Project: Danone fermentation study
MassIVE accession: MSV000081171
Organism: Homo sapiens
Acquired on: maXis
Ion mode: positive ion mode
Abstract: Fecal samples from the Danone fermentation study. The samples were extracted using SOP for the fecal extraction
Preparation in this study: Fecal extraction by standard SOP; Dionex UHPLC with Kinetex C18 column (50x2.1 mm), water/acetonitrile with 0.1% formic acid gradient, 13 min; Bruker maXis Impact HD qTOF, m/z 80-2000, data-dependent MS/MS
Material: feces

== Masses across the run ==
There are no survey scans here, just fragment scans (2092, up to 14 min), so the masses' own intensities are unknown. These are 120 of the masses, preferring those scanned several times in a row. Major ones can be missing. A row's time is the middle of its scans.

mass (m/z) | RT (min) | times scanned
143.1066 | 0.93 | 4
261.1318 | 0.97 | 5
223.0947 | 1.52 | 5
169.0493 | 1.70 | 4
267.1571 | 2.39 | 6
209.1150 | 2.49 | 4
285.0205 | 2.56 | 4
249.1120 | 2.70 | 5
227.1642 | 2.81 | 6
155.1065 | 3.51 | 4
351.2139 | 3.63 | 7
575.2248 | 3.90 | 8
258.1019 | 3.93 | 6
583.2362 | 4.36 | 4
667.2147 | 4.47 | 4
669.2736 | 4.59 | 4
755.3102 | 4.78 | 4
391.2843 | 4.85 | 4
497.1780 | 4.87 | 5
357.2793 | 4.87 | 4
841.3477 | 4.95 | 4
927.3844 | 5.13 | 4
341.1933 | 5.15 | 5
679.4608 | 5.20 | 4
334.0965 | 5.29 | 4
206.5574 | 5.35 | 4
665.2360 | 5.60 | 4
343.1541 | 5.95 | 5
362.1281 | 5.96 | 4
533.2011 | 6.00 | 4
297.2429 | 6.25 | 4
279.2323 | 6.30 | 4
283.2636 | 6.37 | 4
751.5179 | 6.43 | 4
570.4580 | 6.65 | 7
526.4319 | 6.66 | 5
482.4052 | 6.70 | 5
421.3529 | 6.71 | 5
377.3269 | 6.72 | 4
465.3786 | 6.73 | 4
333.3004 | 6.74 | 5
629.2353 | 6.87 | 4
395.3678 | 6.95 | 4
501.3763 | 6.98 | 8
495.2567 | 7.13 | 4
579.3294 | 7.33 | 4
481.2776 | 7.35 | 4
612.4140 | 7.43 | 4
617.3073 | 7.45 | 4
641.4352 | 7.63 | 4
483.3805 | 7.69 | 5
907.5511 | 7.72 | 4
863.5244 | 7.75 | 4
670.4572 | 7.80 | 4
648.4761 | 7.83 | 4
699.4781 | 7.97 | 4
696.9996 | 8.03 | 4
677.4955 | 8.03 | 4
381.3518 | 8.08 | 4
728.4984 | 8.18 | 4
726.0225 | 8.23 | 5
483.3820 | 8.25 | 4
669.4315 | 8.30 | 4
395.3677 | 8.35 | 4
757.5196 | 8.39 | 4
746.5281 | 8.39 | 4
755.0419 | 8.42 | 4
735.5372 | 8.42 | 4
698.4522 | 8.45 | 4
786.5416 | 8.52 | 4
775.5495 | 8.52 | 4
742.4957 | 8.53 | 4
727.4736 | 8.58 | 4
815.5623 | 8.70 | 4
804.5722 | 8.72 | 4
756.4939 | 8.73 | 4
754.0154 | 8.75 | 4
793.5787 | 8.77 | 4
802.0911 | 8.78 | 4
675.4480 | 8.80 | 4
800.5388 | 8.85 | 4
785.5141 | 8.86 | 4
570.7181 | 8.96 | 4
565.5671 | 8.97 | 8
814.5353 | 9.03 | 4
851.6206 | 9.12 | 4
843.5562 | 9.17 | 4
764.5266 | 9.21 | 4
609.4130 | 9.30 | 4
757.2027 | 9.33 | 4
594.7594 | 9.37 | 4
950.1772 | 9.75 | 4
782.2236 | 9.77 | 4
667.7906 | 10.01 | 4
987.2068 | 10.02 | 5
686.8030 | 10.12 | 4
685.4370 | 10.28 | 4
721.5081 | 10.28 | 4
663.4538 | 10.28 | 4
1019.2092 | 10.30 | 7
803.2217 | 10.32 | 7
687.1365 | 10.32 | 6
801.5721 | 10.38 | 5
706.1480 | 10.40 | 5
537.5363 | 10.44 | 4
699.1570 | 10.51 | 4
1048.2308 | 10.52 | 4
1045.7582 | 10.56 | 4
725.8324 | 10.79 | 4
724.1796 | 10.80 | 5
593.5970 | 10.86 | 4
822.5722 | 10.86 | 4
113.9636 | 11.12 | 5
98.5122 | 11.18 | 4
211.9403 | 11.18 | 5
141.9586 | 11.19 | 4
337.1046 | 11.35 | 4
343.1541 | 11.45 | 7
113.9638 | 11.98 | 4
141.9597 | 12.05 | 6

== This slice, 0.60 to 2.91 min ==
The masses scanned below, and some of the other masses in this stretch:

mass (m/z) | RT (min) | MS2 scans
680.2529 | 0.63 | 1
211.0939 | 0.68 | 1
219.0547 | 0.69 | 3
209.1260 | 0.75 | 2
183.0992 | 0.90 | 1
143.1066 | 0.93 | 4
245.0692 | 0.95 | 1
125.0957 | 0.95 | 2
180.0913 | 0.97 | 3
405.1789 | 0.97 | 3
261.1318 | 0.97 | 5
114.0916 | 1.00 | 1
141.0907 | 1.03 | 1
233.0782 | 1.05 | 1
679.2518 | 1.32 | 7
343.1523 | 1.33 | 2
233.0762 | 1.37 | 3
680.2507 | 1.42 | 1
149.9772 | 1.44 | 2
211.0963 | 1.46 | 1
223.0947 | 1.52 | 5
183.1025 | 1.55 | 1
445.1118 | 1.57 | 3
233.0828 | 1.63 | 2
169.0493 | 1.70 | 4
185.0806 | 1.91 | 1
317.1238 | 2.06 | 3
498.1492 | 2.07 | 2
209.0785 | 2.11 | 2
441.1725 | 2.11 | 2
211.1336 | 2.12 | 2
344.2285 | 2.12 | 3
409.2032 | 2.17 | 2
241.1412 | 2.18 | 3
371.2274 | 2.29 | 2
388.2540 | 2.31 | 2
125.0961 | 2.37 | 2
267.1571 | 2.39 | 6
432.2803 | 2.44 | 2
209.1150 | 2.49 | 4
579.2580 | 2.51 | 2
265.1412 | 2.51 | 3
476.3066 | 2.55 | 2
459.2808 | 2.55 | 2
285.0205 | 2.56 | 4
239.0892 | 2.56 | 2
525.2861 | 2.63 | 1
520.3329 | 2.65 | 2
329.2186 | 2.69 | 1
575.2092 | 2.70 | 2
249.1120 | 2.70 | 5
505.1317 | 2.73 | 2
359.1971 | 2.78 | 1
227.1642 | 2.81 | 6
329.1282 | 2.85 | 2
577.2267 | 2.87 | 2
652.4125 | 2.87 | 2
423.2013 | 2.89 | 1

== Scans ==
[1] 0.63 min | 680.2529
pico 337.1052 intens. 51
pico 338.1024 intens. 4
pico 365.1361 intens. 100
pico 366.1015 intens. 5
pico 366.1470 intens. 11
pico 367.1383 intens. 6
Formula candidates: C25H47NO18P+ 0.28.

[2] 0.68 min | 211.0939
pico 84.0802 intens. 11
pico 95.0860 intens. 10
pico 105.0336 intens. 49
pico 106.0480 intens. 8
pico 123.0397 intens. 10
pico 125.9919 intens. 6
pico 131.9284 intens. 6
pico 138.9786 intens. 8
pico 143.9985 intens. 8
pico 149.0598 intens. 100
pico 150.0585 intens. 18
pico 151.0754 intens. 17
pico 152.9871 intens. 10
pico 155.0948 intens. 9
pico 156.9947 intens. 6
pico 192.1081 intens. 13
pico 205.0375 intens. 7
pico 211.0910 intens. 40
Low-mass fragments fit 95.0860 C7H11+.

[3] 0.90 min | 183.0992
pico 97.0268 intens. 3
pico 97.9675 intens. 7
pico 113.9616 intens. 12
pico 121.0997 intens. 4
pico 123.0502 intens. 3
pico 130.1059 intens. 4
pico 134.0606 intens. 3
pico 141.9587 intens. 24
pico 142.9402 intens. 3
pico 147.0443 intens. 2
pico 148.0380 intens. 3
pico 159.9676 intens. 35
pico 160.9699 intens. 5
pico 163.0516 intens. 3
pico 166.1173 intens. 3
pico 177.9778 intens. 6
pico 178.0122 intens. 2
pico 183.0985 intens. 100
Likely inorganic or metal-containing ion.

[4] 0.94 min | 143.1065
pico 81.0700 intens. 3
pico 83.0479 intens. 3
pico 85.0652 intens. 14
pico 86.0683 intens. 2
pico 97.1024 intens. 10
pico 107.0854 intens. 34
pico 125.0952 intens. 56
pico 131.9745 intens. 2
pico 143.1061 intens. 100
Mass differences fit H2O to 125.0952, 2 H2O to 107.0854. Assigned product ions: 125.0952 C8H13O+, 107.0854 C8H11+. Likely formula C8H14O2 ([M+H]+, ion C8H15O2+).

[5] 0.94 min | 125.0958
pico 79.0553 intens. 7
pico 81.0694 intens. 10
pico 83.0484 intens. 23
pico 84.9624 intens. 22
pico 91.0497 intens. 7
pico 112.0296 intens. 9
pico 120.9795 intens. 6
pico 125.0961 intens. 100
Mass differences fit C3H6 to 83.0484. Peaks explained: 83.0484 C5H7O+, 81.0694 C6H9+. Best ion formula, uncertain: C8H13O+.

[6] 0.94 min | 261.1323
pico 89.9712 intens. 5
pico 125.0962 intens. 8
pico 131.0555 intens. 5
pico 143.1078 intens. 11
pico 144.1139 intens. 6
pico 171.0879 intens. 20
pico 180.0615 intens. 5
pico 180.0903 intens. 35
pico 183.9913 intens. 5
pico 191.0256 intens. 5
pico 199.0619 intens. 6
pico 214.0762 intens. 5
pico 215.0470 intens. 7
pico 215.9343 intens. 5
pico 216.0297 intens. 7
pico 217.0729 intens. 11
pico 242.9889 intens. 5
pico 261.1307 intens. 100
Best ion formula, uncertain: C10H22NaO6+. Another ion of the same compound would help confirm this.

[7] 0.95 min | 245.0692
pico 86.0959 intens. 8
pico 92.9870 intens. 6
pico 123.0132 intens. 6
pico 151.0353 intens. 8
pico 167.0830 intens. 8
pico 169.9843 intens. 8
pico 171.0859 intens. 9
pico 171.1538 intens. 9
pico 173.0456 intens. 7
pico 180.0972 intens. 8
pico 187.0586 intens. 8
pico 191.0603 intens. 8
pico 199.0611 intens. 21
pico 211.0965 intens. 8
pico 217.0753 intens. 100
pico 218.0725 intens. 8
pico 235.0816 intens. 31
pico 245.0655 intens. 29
Likely metal adduct ion. This scan alone may not settle the call.

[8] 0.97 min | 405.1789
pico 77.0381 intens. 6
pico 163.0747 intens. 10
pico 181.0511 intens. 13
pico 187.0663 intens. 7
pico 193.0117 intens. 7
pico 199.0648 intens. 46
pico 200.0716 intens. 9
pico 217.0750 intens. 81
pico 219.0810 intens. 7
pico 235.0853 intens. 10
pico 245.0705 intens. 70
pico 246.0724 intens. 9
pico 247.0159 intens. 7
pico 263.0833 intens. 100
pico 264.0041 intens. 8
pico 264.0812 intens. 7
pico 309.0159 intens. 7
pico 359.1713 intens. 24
Best ion formula, uncertain: C24H25N2O4+. This scan alone may not settle the call.

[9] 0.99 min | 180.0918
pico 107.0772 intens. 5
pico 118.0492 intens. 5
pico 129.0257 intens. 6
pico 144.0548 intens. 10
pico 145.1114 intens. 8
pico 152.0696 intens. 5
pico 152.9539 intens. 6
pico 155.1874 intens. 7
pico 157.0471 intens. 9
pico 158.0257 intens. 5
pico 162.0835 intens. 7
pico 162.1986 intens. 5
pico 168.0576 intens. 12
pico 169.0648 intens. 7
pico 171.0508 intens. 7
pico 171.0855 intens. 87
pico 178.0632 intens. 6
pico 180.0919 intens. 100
Unassigned.

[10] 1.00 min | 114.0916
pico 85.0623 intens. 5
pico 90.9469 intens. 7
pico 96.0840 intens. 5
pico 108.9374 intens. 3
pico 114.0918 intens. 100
Best ion formula, uncertain: C6H12NO+.

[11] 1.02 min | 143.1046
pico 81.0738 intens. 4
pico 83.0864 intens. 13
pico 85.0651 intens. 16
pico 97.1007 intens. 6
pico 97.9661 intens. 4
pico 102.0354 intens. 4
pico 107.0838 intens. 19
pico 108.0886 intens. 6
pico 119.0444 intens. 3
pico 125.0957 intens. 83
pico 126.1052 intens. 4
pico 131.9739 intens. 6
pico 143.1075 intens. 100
Mass differences fit 2 H2O to 107.0838. Low-mass fragments fit 97.1007 C7H13+, 85.0651 C5H9O+.

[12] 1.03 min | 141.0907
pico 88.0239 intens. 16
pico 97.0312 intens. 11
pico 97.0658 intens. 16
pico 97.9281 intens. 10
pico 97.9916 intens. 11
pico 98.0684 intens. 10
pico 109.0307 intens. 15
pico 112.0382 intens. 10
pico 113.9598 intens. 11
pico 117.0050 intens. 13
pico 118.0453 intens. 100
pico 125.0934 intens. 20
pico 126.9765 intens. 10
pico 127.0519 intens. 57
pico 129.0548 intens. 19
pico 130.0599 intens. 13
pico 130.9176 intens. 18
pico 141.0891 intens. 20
Composition C8H13O2+; not identified further. This scan alone may not settle the call. Some main peaks are unassigned, so the spectrum may be mixed.

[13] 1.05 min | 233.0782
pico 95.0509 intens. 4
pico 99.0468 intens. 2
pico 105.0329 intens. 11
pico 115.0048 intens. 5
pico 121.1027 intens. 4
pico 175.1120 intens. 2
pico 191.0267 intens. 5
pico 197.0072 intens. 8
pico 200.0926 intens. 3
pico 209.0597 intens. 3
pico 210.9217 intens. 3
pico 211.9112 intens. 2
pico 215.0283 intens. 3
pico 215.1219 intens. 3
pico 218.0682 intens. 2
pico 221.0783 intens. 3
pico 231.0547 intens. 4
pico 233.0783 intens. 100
Best ion formula, uncertain: C11H14NaO4+. This scan alone may not settle the call.

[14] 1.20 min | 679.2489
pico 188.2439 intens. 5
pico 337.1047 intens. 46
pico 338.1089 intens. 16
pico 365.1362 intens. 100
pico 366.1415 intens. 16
Best ion formula, uncertain: C35H35N8O5S+. This scan alone may not settle the call.
Ranked candidates for C35H34N8O5S [M+H]+: [C-]#[N+]C(=Cc1cc2c(s1)-c1ccc(N(C)CCOC(=O)NCc3ccc(COc4nc(N)nc5nc[nH]c45)cc3)cc1C2(C)C)C(=O)OC, p=0.09; COC(=O)C(C#N)=Cc1cc2c(s1)-c1ccc(N(C)CCOC(=O)NCc3ccc(COc4nc(N)nc5nc[nH]c45)cc3)cc1C2(C)C, p=0.04; not listed, p=0.87

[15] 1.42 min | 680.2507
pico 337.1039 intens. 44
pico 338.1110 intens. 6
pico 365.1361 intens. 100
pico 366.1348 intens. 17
Formula candidates: C30H43NNaO15+ 0.13.

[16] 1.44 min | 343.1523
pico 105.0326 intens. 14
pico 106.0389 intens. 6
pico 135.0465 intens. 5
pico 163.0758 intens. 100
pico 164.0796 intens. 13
Tentatively Di(propylene glycol) dibenzoate, CC(COCC(C)OC(=O)c1ccccc1)OC(=O)c1ccccc1 (C20H22O5, [M+H]+). This scan alone may not settle the call.
Ranked candidates for C20H22O5 [M+H]+: Di(propylene glycol) dibenzoate, CC(COCC(C)OC(=O)c1ccccc1)OC(=O)c1ccccc1, p=0.65; 2-(2-benzoyloxypropoxy)propyl benzoate, CC(COC(=O)c1ccccc1)OCC(C)OC(=O)c1ccccc1, p=0.05; not listed, p=0.30

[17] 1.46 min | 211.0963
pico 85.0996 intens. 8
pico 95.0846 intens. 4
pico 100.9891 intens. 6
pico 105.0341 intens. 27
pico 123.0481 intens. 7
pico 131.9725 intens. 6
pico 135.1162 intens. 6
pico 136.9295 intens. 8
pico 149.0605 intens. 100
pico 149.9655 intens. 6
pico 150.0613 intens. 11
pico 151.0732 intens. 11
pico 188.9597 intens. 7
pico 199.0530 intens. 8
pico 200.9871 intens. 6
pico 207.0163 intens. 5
Composition C11H15O4+; not identified further. This scan alone may not settle the call.

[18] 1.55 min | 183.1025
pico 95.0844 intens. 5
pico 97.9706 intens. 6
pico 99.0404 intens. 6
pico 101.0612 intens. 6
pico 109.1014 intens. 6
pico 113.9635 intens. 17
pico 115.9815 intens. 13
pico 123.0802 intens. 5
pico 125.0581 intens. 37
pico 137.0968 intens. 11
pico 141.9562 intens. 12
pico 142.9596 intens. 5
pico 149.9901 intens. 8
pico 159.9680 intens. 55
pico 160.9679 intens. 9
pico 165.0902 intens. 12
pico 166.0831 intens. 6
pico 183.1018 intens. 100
Mass differences fit CH2O2 to 137.0968. Composition C10H15O3+; not identified further. This scan alone may not settle the call. Some main peaks are unassigned, so the spectrum may be mixed.

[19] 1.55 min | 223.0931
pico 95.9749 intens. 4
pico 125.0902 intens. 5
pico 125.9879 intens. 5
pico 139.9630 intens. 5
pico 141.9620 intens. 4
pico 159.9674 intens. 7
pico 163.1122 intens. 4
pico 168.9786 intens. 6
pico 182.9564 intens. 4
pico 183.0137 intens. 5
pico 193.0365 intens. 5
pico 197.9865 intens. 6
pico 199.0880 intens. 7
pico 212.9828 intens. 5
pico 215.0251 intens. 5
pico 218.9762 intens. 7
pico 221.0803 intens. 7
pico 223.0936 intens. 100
Best ion formula, uncertain: C10H16NaO4+. This scan alone may not settle the call.

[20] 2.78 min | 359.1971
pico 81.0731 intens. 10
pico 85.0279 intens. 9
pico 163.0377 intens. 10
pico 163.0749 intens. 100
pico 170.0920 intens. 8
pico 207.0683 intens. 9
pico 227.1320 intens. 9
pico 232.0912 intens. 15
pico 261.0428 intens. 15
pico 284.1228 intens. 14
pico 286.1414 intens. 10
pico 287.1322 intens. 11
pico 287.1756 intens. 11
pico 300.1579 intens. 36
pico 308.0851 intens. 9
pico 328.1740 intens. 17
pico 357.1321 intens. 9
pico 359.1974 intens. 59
Low-mass fragments fit 170.0920 C7H12N3O2+, 85.0279 C4H5O2+.

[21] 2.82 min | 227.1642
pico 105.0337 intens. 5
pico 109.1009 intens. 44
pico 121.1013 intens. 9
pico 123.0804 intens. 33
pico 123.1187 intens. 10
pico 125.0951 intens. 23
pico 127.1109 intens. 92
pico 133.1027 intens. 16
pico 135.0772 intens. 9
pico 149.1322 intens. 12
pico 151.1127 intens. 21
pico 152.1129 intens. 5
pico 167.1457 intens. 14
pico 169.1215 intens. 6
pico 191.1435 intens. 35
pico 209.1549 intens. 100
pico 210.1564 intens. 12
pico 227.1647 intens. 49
Mass differences fit 2 H2O to 191.1435. Likely formula C13H22O3 ([M+H]+, ion C13H23O3+).
Ranked candidates for C13H22O3 [M+H]+: 6,6-dimethyl-2,5,10-undecanetrione, CC(=O)CCCC(C)(C)C(=O)CCC(C)=O, p=0.19; not listed, p=0.81

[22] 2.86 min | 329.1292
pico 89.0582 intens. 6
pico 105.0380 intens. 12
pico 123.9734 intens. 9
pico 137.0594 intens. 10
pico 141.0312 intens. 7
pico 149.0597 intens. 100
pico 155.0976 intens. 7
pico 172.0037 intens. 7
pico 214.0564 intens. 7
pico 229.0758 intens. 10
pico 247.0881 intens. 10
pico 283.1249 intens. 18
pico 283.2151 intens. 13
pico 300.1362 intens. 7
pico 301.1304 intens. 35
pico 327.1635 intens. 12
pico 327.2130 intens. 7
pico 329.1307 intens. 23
Best ion formula, uncertain: C21H17N2O2+. This scan alone may not settle the call.
Ranked candidates for C21H16N2O2 [M+H]+: c1ccc(-c2nc(-c3ccco3)c(-c3ccco3)c3c2CCC3)nc1, p=0.15; not listed, p=0.85

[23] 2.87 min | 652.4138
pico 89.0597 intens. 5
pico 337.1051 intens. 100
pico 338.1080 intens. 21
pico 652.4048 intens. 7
Best ion formula, uncertain: C28H62NO15+.

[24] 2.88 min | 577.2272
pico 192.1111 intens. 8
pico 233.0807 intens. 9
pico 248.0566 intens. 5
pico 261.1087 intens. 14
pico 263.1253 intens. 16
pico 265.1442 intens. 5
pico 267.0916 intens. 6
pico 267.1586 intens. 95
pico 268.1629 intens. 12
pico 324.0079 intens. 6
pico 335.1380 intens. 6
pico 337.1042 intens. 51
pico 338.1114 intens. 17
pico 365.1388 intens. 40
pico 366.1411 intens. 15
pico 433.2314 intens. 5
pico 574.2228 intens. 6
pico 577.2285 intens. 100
Best ion formula, uncertain: C27H38NaO12+. This scan alone may not settle the call.

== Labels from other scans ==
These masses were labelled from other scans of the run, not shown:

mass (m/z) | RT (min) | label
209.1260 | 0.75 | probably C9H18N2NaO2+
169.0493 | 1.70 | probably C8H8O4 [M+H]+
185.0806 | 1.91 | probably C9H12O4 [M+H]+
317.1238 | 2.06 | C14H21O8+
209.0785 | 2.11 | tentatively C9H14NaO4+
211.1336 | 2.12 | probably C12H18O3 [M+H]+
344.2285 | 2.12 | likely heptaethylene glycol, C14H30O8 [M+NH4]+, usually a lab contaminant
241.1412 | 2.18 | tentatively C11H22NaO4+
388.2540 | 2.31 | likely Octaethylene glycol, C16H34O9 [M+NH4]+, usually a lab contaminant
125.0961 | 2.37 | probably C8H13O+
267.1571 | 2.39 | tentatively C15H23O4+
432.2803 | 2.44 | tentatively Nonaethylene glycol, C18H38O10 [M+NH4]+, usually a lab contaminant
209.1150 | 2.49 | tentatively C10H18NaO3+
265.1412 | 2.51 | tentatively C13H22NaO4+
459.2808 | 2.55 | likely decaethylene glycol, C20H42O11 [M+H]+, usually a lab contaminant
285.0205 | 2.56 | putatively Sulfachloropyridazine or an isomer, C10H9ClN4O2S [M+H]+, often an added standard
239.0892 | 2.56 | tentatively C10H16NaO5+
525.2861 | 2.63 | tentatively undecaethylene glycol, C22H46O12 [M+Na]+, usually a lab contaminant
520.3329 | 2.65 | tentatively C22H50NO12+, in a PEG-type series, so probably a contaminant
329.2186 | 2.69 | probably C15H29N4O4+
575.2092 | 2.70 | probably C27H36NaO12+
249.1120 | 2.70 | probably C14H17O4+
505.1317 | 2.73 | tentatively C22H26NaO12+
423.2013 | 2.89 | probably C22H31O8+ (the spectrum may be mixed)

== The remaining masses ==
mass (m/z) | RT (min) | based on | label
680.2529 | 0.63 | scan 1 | unknown
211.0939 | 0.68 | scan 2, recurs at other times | unknown (perhaps background, or a peak's tail)
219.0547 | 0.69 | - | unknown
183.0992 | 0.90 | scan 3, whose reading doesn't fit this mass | unknown
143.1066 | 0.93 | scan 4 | probably C8H14O2 [M+H]+
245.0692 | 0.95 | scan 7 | probably a metal adduct ion
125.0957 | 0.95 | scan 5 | tentatively C8H13O+
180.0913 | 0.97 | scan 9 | unknown
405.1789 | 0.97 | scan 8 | tentatively C24H25N2O4+
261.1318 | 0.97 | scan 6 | tentatively C10H22NaO6+
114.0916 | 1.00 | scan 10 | tentatively C6H12NO+
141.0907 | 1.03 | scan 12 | probably C8H13O2+ (the spectrum may be mixed)
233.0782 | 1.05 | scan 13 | tentatively C11H14NaO4+
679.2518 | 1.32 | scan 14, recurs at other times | tentatively C35H35N8O5S+ (perhaps background, or a peak's tail)
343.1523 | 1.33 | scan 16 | tentatively Di(propylene glycol) dibenzoate, C20H22O5 [M+H]+, usually a lab contaminant
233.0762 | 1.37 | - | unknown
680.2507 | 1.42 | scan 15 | unknown
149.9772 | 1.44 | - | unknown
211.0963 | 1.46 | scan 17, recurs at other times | probably C11H15O4+ (perhaps background, or a peak's tail)
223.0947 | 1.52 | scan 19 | tentatively C10H16NaO4+
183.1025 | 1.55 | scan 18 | probably C10H15O3+ (the spectrum may be mixed)
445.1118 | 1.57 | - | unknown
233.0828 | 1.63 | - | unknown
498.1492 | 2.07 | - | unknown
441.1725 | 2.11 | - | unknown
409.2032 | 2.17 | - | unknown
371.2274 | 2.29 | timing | probably [M+H]+ of the molecule that gives 388.2540 (likely Octaethylene glycol), usually a lab contaminant
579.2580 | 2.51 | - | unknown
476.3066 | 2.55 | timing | probably [M+NH4]+ of the molecule that gives 459.2808 (likely decaethylene glycol), usually a lab contaminant
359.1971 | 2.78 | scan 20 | unknown
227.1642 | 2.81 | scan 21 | probably C13H22O3 [M+H]+
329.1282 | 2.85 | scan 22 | tentatively C21H17N2O2+
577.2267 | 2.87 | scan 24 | tentatively C27H38NaO12+
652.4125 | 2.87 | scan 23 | tentatively C28H62NO15+, in a PEG-type series, so probably a contaminant

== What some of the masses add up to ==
- At 2.31 min, 2 masses probably come from one molecule, likely Octaethylene glycol (C16H34O9), usually a lab contaminant: 388.2540 [M+NH4]+ and 371.2274 [M+H]+.
- At 2.55 min, 2 masses probably come from one molecule, likely decaethylene glycol (C20H42O11), usually a lab contaminant: 459.2808 [M+H]+ and 476.3066 [M+NH4]+.